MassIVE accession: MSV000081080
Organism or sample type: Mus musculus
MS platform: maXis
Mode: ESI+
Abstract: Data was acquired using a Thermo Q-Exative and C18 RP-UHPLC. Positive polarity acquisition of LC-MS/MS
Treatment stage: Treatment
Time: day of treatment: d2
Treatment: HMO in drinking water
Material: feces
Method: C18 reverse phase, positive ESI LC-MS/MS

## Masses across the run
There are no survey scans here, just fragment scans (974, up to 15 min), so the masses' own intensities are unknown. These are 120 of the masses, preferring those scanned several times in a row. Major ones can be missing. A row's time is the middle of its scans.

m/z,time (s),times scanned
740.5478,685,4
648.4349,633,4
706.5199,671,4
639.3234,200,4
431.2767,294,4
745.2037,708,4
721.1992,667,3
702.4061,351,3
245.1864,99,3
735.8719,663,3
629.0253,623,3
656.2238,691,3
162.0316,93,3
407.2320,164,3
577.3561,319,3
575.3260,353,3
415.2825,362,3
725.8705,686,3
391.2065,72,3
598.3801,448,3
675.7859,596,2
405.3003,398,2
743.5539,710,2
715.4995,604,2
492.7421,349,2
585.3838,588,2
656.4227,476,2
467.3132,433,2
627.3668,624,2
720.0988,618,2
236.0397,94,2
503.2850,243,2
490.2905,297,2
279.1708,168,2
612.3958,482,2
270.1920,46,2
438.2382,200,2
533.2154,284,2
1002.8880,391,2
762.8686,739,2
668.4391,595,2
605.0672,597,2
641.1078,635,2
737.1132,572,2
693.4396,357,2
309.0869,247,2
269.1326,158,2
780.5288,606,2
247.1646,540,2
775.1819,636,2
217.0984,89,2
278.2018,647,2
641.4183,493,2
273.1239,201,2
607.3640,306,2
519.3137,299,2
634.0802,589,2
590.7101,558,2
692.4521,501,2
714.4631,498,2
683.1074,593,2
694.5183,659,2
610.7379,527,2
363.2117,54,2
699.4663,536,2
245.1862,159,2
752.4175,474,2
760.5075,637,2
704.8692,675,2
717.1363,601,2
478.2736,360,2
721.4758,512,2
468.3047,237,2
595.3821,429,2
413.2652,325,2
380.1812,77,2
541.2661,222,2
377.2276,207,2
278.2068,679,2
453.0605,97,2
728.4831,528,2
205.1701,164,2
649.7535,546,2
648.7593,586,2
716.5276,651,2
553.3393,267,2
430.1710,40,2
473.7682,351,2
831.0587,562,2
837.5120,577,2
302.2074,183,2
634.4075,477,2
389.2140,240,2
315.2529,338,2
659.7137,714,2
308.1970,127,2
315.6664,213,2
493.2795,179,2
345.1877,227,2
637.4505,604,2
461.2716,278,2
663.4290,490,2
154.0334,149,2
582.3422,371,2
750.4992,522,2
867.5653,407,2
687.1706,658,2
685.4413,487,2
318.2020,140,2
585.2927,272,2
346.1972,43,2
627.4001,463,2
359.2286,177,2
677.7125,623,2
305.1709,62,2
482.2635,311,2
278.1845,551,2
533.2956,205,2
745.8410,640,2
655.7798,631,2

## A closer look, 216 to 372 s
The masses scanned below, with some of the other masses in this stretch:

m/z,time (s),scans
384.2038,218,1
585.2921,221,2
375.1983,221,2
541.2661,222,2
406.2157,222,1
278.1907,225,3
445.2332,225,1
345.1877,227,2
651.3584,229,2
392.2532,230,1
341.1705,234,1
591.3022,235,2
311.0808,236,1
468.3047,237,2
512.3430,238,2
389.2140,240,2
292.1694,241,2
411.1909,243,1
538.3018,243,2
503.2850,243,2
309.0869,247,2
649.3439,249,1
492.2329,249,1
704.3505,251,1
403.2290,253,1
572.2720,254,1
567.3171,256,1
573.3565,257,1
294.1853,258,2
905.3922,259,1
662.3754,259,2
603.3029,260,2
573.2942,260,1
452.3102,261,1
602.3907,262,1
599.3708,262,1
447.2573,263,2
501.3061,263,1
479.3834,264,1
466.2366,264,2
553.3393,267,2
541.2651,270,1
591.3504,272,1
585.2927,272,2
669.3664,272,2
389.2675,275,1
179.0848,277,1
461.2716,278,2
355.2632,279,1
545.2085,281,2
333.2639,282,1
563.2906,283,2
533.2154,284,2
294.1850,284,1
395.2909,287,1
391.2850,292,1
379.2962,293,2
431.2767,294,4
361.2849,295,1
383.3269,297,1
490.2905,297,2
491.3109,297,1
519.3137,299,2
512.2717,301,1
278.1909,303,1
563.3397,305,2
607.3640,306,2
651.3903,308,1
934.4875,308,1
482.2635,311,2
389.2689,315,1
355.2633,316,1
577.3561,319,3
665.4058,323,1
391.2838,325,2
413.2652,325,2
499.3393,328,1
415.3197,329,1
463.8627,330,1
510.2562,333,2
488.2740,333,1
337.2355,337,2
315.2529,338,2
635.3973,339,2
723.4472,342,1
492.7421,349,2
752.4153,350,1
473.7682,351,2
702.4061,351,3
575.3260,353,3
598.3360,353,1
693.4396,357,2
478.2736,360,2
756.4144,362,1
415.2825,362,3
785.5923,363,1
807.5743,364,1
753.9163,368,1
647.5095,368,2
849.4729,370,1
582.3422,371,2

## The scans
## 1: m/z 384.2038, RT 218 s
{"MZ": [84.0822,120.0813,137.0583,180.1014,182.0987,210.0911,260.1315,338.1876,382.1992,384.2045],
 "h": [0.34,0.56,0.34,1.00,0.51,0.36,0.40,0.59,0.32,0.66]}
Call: Low-mass fragments fit 120.0813 C8H10N+.

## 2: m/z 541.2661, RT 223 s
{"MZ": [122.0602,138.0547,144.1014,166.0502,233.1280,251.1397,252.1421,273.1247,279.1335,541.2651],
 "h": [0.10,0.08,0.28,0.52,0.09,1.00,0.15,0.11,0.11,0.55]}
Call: Low-mass fragments fit 138.0547 C7H8NO2+, 122.0602 C7H8NO+.

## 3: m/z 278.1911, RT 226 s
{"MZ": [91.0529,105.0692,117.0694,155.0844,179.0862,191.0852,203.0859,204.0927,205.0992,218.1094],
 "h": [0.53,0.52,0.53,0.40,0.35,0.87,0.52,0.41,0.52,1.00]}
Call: Composition C20H24N+; not identified further. Likely class: Dibenzocycloheptenes.
Fragment ions: 105.0692 C8H9+ loss of C12H15N; 117.0694 C9H9+ loss of C11H15N; 179.0862 C14H11+ loss of C6H13N; 191.0852 C15H11+ loss of C5H13N; 204.0927 C16H12+•; 218.1094 C17H14+•

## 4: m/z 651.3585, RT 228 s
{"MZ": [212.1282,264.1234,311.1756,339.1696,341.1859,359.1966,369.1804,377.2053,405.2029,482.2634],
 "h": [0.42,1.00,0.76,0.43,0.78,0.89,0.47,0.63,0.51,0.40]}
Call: Ion C32H51N4O10+, likely [M+H]+ of C32H50N4O10; structure open. Likely class: Carboxylic acids and derivatives.
Fragment ions: 212.1282 C11H18NO3+; 264.1234 C14H18NO4+; 311.1756 C19H23N2O2+; 339.1696 C20H23N2O3+; 341.1859 C20H25N2O3+; 359.1966 C20H27N2O4+; 369.1804 C21H25N2O4+; 377.2053 C20H29N2O5+; 405.2029 C21H29N2O6+
Structure candidates for C32H50N4O10 [M+H]+, most likely first: CC(C)CC(NC(=O)C(Cc1ccccc1)NCC(=O)C(O)C(O)C(O)CO)C(=O)NC(CC(C)C)C(=O)N1CCCC1C(=O)O (in silico) 18%; none of these 82%

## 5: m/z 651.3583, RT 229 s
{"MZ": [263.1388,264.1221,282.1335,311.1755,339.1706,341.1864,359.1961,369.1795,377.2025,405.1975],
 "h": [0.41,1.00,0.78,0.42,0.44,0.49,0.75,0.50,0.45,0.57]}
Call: Ion C32H51N4O10+, likely [M+H]+ of C32H50N4O10; structure open. Likely class: Carboxylic acids and derivatives.
Fragment ions: 263.1388 C14H19N2O3+; 264.1221 C14H18NO4+; 282.1335 C14H20NO5+; 311.1755 C19H23N2O2+; 339.1706 C20H23N2O3+; 341.1864 C20H25N2O3+; 359.1961 C20H27N2O4+; 369.1795 C21H25N2O4+; 377.2025 C15H29N4O7+; 405.1975 C16H29N4O8+

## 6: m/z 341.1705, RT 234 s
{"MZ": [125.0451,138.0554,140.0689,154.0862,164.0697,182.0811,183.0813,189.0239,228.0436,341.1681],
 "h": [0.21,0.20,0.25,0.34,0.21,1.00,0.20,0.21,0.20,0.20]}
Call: Best ion formula, uncertain: C16H25N2O6+.

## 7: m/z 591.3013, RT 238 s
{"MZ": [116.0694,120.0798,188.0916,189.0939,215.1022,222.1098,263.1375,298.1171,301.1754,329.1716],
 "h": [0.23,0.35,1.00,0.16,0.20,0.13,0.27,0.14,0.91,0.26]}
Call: Ion C29H43N4O9+, likely [M+H]+ of C29H42N4O9; structure open.
Fragment ions: 120.0798 C8H10N+; 188.0916 C8H14NO4+; 215.1022 C9H15N2O4+; 263.1375 C14H19N2O3+; 298.1171 C16H16N3O3+; 301.1754 C14H25N2O5+; 329.1716 C15H25N2O6+

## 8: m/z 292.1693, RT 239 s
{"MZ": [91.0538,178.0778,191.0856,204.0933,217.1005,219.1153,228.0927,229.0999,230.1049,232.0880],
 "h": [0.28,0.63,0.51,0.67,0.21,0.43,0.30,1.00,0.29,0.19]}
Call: Ion C20H22NO+, likely [M+H]+ of C20H21NO; structure open.
Fragment ions: 91.0538 C7H7+; 178.0778 C14H10+•; 191.0856 C15H11+ loss of C5H11NO; 204.0933 C16H12+•; 217.1005 C17H13+ loss of C3H9NO; 228.0927 C18H12+•; 229.0999 C18H13+; 232.0880 C17H12O+•
Structure candidates for C20H21NO [M+H]+, most likely first: CN(C)CCC=C1c2ccccc2C2OC2c2ccccc21 25%; CN(C)CCC=C1c2ccccc2CC(=O)c2ccccc21 (in silico) 11%; none of these 64%

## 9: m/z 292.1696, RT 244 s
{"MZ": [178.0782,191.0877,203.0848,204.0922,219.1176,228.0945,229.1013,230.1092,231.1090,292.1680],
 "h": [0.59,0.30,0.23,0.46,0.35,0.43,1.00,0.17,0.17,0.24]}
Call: Composition C20H22NO+; not identified further.
Fragment ions: 178.0782 C14H10+•; 203.0848 C16H11+ loss of C4H11NO; 204.0922 C16H12+•; 219.1176 C17H15+ loss of C3H7NO; 229.1013 C18H13+; 230.1092 C18H14+•; 292.1680 C20H22NO+ (precursor)

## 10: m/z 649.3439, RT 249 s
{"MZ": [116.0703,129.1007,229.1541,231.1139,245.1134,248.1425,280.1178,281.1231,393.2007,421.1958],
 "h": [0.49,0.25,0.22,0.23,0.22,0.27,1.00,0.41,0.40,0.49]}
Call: Low-mass fragments fit 116.0703 C5H10NO2+.

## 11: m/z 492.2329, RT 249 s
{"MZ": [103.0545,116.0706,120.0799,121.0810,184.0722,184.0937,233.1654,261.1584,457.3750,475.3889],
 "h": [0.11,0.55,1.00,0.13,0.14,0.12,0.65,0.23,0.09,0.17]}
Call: Low-mass fragments fit 120.0799 C8H10N+, 116.0706 C5H10NO2+, 103.0545 C8H7+.

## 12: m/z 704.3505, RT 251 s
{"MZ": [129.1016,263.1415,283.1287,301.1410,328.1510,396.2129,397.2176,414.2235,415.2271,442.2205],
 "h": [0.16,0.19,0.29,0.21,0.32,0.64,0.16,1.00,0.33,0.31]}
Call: Unknown.

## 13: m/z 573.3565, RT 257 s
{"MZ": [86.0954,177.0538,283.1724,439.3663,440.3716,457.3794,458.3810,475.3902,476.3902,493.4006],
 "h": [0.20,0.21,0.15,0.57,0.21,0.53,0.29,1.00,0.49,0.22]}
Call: Ion C29H53N2O7S+, likely [M+H]+ of C29H52N2O7S; structure open. Likely class: Steroids and steroid derivatives. A better scan would help confirm this.
Fragment ions: 86.0954 C5H12N+; 177.0538 C10H9O3+; 283.1724 C16H27O2S+; 457.3794 C26H53N2O2S+ loss of C3O5; 475.3902 C29H51N2O3+ loss of H2O4S; 493.4006 C29H53N2O4+ loss of SO3
Structure candidates for C29H52N2O7S [M+H]+, most likely first: CC(CCC(=O)NCCCCCN)C1CCC2C3C(O)CC4CC(OS(=O)(=O)O)CCC4(C)C3CC(O)C12C (in silico) 15%; none of these 85%

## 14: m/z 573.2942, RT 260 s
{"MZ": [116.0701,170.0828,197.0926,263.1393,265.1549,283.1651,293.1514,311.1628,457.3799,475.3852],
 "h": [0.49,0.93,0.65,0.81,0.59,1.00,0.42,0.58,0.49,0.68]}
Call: Low-mass fragments fit 116.0701 C5H10NO2+.

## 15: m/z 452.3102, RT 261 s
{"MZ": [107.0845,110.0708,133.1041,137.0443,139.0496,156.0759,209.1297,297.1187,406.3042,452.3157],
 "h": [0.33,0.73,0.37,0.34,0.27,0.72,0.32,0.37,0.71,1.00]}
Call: Formula candidates: C24H42N3O5+ 0.12. Mass differences fit CH2O2 to 406.3042. Low-mass fragments fit 156.0759 C6H10N3O2+, 139.0496 C6H7N2O2+, 110.0708 C5H8N3+.

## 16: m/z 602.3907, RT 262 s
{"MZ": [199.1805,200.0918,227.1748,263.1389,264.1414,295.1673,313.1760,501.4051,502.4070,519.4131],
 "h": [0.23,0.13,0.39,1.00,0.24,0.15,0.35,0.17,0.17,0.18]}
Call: Ion C32H52N5O6+, likely [M+H]+ of C32H51N5O6; structure open. Likely class: Polypeptides.
Fragment ions: 199.1805 C11H23N2O+; 200.0918 C9H14NO4+; 227.1748 C12H23N2O2+; 263.1389 C14H19N2O3+; 295.1673 C18H21N3O+•; 313.1760 C15H25N2O5+; 501.4051 C29H51N5O2+•

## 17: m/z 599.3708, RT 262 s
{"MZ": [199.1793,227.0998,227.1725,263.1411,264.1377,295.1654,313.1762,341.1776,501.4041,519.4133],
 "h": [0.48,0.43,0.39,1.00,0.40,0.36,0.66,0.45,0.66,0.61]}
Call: Best ion formula, uncertain: C31H55N2O7S+. A better scan would help confirm this.
Fragment ions: 199.1793 C11H23N2O+; 263.1411 C11H23N2O3S+; 264.1377 C18H18NO+; 295.1654 C15H23N2O4+; 313.1762 C15H25N2O5+; 341.1776 C18H29O4S+; 501.4041 C31H53N2O3+ loss of H2O4S; 519.4133 C31H55N2O4+ loss of SO3

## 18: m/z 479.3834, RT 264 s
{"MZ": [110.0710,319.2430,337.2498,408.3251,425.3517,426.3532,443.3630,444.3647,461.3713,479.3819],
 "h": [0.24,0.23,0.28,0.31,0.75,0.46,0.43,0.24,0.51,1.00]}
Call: [M+H]+ of C28H50N2O4; a weak lead is Putrescine-CA, CC(CCC(=O)NCCCCN)C1CCC2C3C(O)CC4CC(O)CCC4(C)C3CC(O)C12C or something close to it.

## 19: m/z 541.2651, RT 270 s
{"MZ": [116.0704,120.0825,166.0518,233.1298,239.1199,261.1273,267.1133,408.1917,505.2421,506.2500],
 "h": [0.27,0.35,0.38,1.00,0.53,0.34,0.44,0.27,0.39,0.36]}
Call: Mass differences fit 2 H2O to 505.2421. Low-mass fragments fit 116.0704 C5H10NO2+.

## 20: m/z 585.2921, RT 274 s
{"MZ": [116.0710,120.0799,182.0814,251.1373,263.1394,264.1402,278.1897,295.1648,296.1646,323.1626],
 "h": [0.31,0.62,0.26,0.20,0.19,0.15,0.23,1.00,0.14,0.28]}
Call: Ion C30H41N4O8+, likely [M+H]+ of C30H40N4O8; structure open. A better scan would help confirm this.
Fragment ions: 116.0710 C5H10NO2+; 120.0799 C8H10N+; 182.0814 C9H12NO3+; 263.1394 C14H19N2O3+; 278.1897 C20H24N+; 295.1648 C15H23N2O4+; 296.1646 C19H22NO2+

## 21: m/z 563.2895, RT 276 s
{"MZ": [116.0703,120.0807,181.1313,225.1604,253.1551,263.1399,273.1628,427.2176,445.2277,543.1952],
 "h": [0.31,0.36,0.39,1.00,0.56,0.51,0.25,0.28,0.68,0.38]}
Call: Low-mass fragments fit 120.0807 C8H10N+, 116.0703 C5H10NO2+.

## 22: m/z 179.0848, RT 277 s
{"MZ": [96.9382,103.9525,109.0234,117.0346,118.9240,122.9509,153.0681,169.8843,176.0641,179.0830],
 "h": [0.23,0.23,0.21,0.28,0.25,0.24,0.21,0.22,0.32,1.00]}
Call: Best ion formula, uncertain: C14H11+. A better scan would help confirm this.

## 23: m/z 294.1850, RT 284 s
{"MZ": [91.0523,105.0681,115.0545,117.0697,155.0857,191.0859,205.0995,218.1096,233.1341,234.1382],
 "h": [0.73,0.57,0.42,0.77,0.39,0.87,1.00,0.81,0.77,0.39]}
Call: Composition C20H24NO+; not identified further. A better scan would help confirm this.

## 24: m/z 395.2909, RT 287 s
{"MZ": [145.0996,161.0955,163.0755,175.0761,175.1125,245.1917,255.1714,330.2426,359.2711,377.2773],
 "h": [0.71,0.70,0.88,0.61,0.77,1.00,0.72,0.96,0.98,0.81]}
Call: Best ion formula, uncertain: C22H39N2O4+. This spectrum alone may not be enough to confirm it.

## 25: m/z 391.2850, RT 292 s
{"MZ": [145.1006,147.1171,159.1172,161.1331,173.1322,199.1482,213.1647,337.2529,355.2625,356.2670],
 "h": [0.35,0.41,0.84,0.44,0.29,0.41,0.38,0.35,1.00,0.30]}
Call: Ion C24H39O4+, likely [M+H]+ of C24H38O4; structure open. Likely class: Steroids and steroid derivatives.
Fragment ions: 145.1006 C11H13+; 147.1171 C11H15+; 159.1172 C12H15+; 161.1331 C12H17+; 173.1322 C13H17+; 199.1482 C15H19+ loss of C9H20O4; 337.2529 C24H33O+ loss of 3 H2O; 355.2625 C24H35O2+ loss of 2 H2O
Structure candidates, most likely first: CC(CCC(=O)O)C1CCC2C3CC(=O)C4CC(O)CCC4(C)C3CCC12C as [M+H]+ 16%; 3beta,7beta-Dihydroxychol-5-en-24-oic Acid, CC(CCC(=O)O)C1CCC2C3C(O)C=C4CC(O)CCC4(C)C3CCC12C as [M+H]+ 6%; Muricholic acid, CC(CCC(=O)O)C1CCC2C3C(O)C(O)C4CC(O)CCC4(C)C3CCC12C as [M+H-H2O]+ 4%; 12alpha-hydroxy-3-oxo-5beta-cholan-24-oate, CC(CCC(=O)O)C1CCC2C3CCC4CC(=O)CCC4(C)C3CC(O)C12C as [M+H]+ 4%; none of these 70%

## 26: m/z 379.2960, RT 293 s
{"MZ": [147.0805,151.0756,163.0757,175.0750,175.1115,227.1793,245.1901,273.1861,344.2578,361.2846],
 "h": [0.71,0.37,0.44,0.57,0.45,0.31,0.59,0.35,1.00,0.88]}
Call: Best ion formula, uncertain: C22H39N2O3+.
Fragment ions: 147.0805 C10H11O+; 151.0756 C9H11O2+; 163.0757 C10H11O2+; 175.0750 C11H11O2+; 175.1115 C12H15O+; 245.1901 C17H25O+ loss of C5H14N2O2; 344.2578 C22H34NO2+ loss of H2O + NH3; 361.2846 C22H37N2O2+ loss of H2O

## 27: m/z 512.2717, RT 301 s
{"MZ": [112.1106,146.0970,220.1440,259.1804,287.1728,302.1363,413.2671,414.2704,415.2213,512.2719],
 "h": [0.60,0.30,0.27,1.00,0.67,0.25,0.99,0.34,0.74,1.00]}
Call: Best ion formula, uncertain: C26H39N3NaO6+. Another ion of the same compound would help confirm this.
Fragment ions: 146.0970 C10H12N+; 220.1440 C12H18N3O+; 259.1804 C16H23N2O+; 287.1728 C15H24N2NaO2+; 302.1363 C15H21NNaO4+; 512.2719 C26H39N3NaO6+ (precursor)

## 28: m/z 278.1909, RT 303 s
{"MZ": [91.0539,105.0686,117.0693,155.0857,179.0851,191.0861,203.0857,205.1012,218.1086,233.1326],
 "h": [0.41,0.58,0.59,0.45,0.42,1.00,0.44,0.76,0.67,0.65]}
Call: Composition C20H24N+; not identified further. Likely class: Dibenzocycloheptenes.
Fragment ions: 91.0539 C7H7+ loss of C13H17N; 117.0693 C9H9+ loss of C11H15N; 155.0857 C12H11+ loss of C8H13N; 179.0851 C14H11+ loss of C6H13N; 191.0861 C15H11+ loss of C5H13N; 205.1012 C16H13+ loss of C4H11N; 218.1086 C17H14+•; 233.1326 C18H17+ loss of C2H7N

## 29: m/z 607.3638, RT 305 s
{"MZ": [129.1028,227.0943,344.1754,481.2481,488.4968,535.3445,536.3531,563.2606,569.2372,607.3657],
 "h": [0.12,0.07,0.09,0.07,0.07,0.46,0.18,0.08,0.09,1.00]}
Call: Low-mass fragments fit 129.1028 C6H13N2O+.

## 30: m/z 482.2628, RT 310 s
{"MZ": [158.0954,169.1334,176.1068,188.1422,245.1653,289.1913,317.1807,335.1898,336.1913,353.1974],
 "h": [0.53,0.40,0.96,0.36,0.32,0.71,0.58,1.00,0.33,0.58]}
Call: Low-mass fragments fit 169.1334 C9H17N2O+.

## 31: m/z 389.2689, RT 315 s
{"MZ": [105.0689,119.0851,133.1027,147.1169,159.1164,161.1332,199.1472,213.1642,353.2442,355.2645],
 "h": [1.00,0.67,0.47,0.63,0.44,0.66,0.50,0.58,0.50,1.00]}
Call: Composition C24H37O4+; not identified further.

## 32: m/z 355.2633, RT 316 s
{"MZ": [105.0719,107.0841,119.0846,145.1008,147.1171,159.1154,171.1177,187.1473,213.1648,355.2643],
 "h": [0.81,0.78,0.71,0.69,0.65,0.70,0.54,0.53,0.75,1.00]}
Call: Composition C24H35O2+; not identified further.

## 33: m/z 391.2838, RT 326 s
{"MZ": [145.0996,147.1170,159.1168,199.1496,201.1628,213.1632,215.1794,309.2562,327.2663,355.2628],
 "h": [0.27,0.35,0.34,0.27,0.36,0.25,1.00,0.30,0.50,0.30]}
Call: Level 3: C24H38O4 | [M+H]+ | 12-Ketolithocholic acid or isomer | CC(CCC(=O)O)C1CCC2C3CCC4CC(O)CCC4(C)C3CC(=O)C12C. Class: Lipids and lipid-like molecules > Steroids and steroid derivatives.
Fragment ions: 147.1170 C11H15+; 159.1168 C12H15+; 201.1628 C15H21+ loss of C9H18O4; 213.1632 C16H21+ loss of C8H18O4; 215.1794 C16H23+ loss of C8H16O4; 309.2562 C23H33+; 327.2663 C23H35O+ loss of CH2O2 + H2O; 355.2628 C24H35O2+ loss of 2 H2O

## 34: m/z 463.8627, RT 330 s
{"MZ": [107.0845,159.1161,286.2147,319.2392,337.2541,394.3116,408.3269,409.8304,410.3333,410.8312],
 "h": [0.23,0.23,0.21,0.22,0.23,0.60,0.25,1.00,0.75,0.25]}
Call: Mass differences fit 3 H2O to 409.8304. Low-mass fragments fit 159.1161 C12H15+.

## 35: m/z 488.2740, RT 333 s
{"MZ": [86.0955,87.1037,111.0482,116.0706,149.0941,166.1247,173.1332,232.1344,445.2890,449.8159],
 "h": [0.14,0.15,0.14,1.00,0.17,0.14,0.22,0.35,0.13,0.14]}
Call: Low-mass fragments fit 116.0706 C5H10NO2+.

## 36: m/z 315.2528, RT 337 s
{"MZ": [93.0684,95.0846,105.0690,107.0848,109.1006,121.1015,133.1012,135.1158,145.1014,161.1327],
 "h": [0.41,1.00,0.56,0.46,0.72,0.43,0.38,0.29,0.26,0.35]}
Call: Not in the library, but it fragments like PGE1 alcohol (CCCCCC(O)C=CC1C(O)CC(=O)C1CCCCCCCO) offset by -26.0157 = -C2H2. (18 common, 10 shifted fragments) So [M+H]+ of C18H34O4. The scaffold is a hypothesis.
Fragment ions: 95.0846 C7H11+; 105.0690 C8H9+; 107.0848 C8H11+; 109.1006 C8H13+; 121.1015 C9H13+; 133.1012 C10H13+; 135.1158 C10H15+; 145.1014 C11H13+; 161.1327 C12H17+

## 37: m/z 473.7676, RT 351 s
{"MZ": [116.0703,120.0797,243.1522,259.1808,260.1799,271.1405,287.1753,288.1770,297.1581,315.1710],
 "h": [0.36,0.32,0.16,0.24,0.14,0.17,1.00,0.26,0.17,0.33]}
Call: Low-mass fragments fit 116.0703 C5H10NO2+.

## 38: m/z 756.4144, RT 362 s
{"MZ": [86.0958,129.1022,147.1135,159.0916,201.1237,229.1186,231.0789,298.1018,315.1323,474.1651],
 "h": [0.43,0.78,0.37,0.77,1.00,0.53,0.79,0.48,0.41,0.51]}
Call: Low-mass fragments fit 159.0916 C10H11N2+, 129.1022 C6H13N2O+, 86.0958 C5H12N+.

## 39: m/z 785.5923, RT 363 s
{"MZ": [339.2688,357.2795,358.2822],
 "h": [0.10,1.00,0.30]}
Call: Composition C48H81O8+; not identified further. Likely class: Steroids and steroid derivatives.
Fragment ions: 339.2688 C24H35O+; 357.2795 C24H37O2+

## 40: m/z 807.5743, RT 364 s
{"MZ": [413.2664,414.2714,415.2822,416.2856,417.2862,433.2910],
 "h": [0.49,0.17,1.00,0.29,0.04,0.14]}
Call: Composition C48H80NaO8+; not identified further. Likely class: Steroids and steroid derivatives.
Fragment ions: 433.2910 C24H42NaO5+

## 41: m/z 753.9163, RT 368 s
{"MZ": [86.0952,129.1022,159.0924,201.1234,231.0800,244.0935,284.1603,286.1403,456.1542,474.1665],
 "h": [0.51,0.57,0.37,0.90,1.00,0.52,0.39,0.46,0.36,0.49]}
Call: Low-mass fragments fit 129.1022 C6H13N2O+.

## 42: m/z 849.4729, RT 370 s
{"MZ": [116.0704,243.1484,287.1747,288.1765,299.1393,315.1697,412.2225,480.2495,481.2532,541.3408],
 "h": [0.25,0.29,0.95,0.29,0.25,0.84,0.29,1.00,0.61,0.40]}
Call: Low-mass fragments fit 116.0704 C5H10NO2+.

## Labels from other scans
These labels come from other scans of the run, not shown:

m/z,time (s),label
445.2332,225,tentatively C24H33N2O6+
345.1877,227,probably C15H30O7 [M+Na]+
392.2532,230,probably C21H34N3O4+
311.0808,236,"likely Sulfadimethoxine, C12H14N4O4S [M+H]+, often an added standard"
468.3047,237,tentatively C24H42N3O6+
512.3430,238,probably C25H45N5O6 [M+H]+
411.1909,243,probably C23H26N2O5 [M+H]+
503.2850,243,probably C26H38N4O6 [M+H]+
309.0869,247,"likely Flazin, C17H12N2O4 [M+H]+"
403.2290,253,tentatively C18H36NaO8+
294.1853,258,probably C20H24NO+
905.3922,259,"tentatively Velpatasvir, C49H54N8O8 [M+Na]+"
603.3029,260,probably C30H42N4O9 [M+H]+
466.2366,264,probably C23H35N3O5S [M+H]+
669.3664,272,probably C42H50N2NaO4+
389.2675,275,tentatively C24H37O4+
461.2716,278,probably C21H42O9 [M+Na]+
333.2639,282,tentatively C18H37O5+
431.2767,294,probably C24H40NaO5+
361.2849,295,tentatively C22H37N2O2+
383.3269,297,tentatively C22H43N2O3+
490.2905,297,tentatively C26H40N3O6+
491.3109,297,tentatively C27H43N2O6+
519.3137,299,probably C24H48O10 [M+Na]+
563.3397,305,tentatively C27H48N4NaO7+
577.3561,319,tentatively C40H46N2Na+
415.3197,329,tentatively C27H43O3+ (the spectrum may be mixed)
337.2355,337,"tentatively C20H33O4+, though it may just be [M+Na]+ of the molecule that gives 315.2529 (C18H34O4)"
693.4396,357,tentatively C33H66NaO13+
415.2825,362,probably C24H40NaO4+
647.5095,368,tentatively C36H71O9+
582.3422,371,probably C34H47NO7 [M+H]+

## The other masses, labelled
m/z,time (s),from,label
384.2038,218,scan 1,unknown
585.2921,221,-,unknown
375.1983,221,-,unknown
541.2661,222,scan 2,unknown
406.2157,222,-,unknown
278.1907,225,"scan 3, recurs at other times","C20H24N+ (perhaps background, or a peak's tail)"
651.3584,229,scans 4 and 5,probably C32H50N4O10 [M+H]+
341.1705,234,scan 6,tentatively C16H25N2O6+
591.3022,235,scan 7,probably C29H42N4O9 [M+H]+
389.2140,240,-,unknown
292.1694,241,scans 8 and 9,probably C20H21NO [M+H]+
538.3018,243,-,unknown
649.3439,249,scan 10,unknown
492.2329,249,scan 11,unknown
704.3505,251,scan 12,unknown
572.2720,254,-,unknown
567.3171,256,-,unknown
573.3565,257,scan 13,probably C29H52N2O7S [M+H]+
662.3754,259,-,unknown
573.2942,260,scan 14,unknown
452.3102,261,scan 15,unknown
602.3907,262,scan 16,probably C32H51N5O6 [M+H]+
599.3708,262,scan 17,tentatively C31H55N2O7S+
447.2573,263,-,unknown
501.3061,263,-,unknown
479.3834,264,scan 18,"tentatively Putrescine-CA or an isomer, C28H50N2O4 [M+H]+"
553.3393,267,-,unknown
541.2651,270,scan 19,unknown
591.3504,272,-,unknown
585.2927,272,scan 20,probably C30H40N4O8 [M+H]+
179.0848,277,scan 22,tentatively C14H11+
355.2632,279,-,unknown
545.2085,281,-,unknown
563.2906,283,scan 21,unknown
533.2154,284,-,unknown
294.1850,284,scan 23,probably C20H24NO+
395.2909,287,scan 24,tentatively C22H39N2O4+
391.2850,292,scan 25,probably C24H38O4 [M+H]+
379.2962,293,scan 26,tentatively C22H39N2O3+
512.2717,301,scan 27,tentatively C26H39N3NaO6+
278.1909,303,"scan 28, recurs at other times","C20H24N+ (perhaps background, or a peak's tail)"
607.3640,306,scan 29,unknown
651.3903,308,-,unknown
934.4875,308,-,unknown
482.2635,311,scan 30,unknown
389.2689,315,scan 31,probably C24H37O4+
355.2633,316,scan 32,probably C24H35O2+
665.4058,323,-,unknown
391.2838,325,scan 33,"tentatively 12-Ketolithocholic acid or an isomer, C24H38O4 [M+H]+"
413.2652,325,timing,probably [M+Na]+ of the molecule that gives 391.2838 (tentatively 12-Ketolithocholic acid or an isomer)
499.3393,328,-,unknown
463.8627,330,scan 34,unknown
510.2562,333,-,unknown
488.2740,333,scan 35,unknown
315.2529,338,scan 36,probably C18H34O4 [M+H]+
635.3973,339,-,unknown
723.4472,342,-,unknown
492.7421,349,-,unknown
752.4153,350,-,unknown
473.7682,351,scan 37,unknown
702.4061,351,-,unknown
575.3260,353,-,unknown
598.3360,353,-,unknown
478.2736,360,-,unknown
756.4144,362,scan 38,unknown
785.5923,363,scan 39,C48H81O8+
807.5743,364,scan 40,C48H80NaO8+
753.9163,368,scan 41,unknown
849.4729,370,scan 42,unknown

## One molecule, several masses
- At 325 s, 2 masses probably come from one molecule, tentatively 12-Ketolithocholic acid or an isomer (C24H38O4): 391.2838 [M+H]+ and 413.2652 [M+Na]+.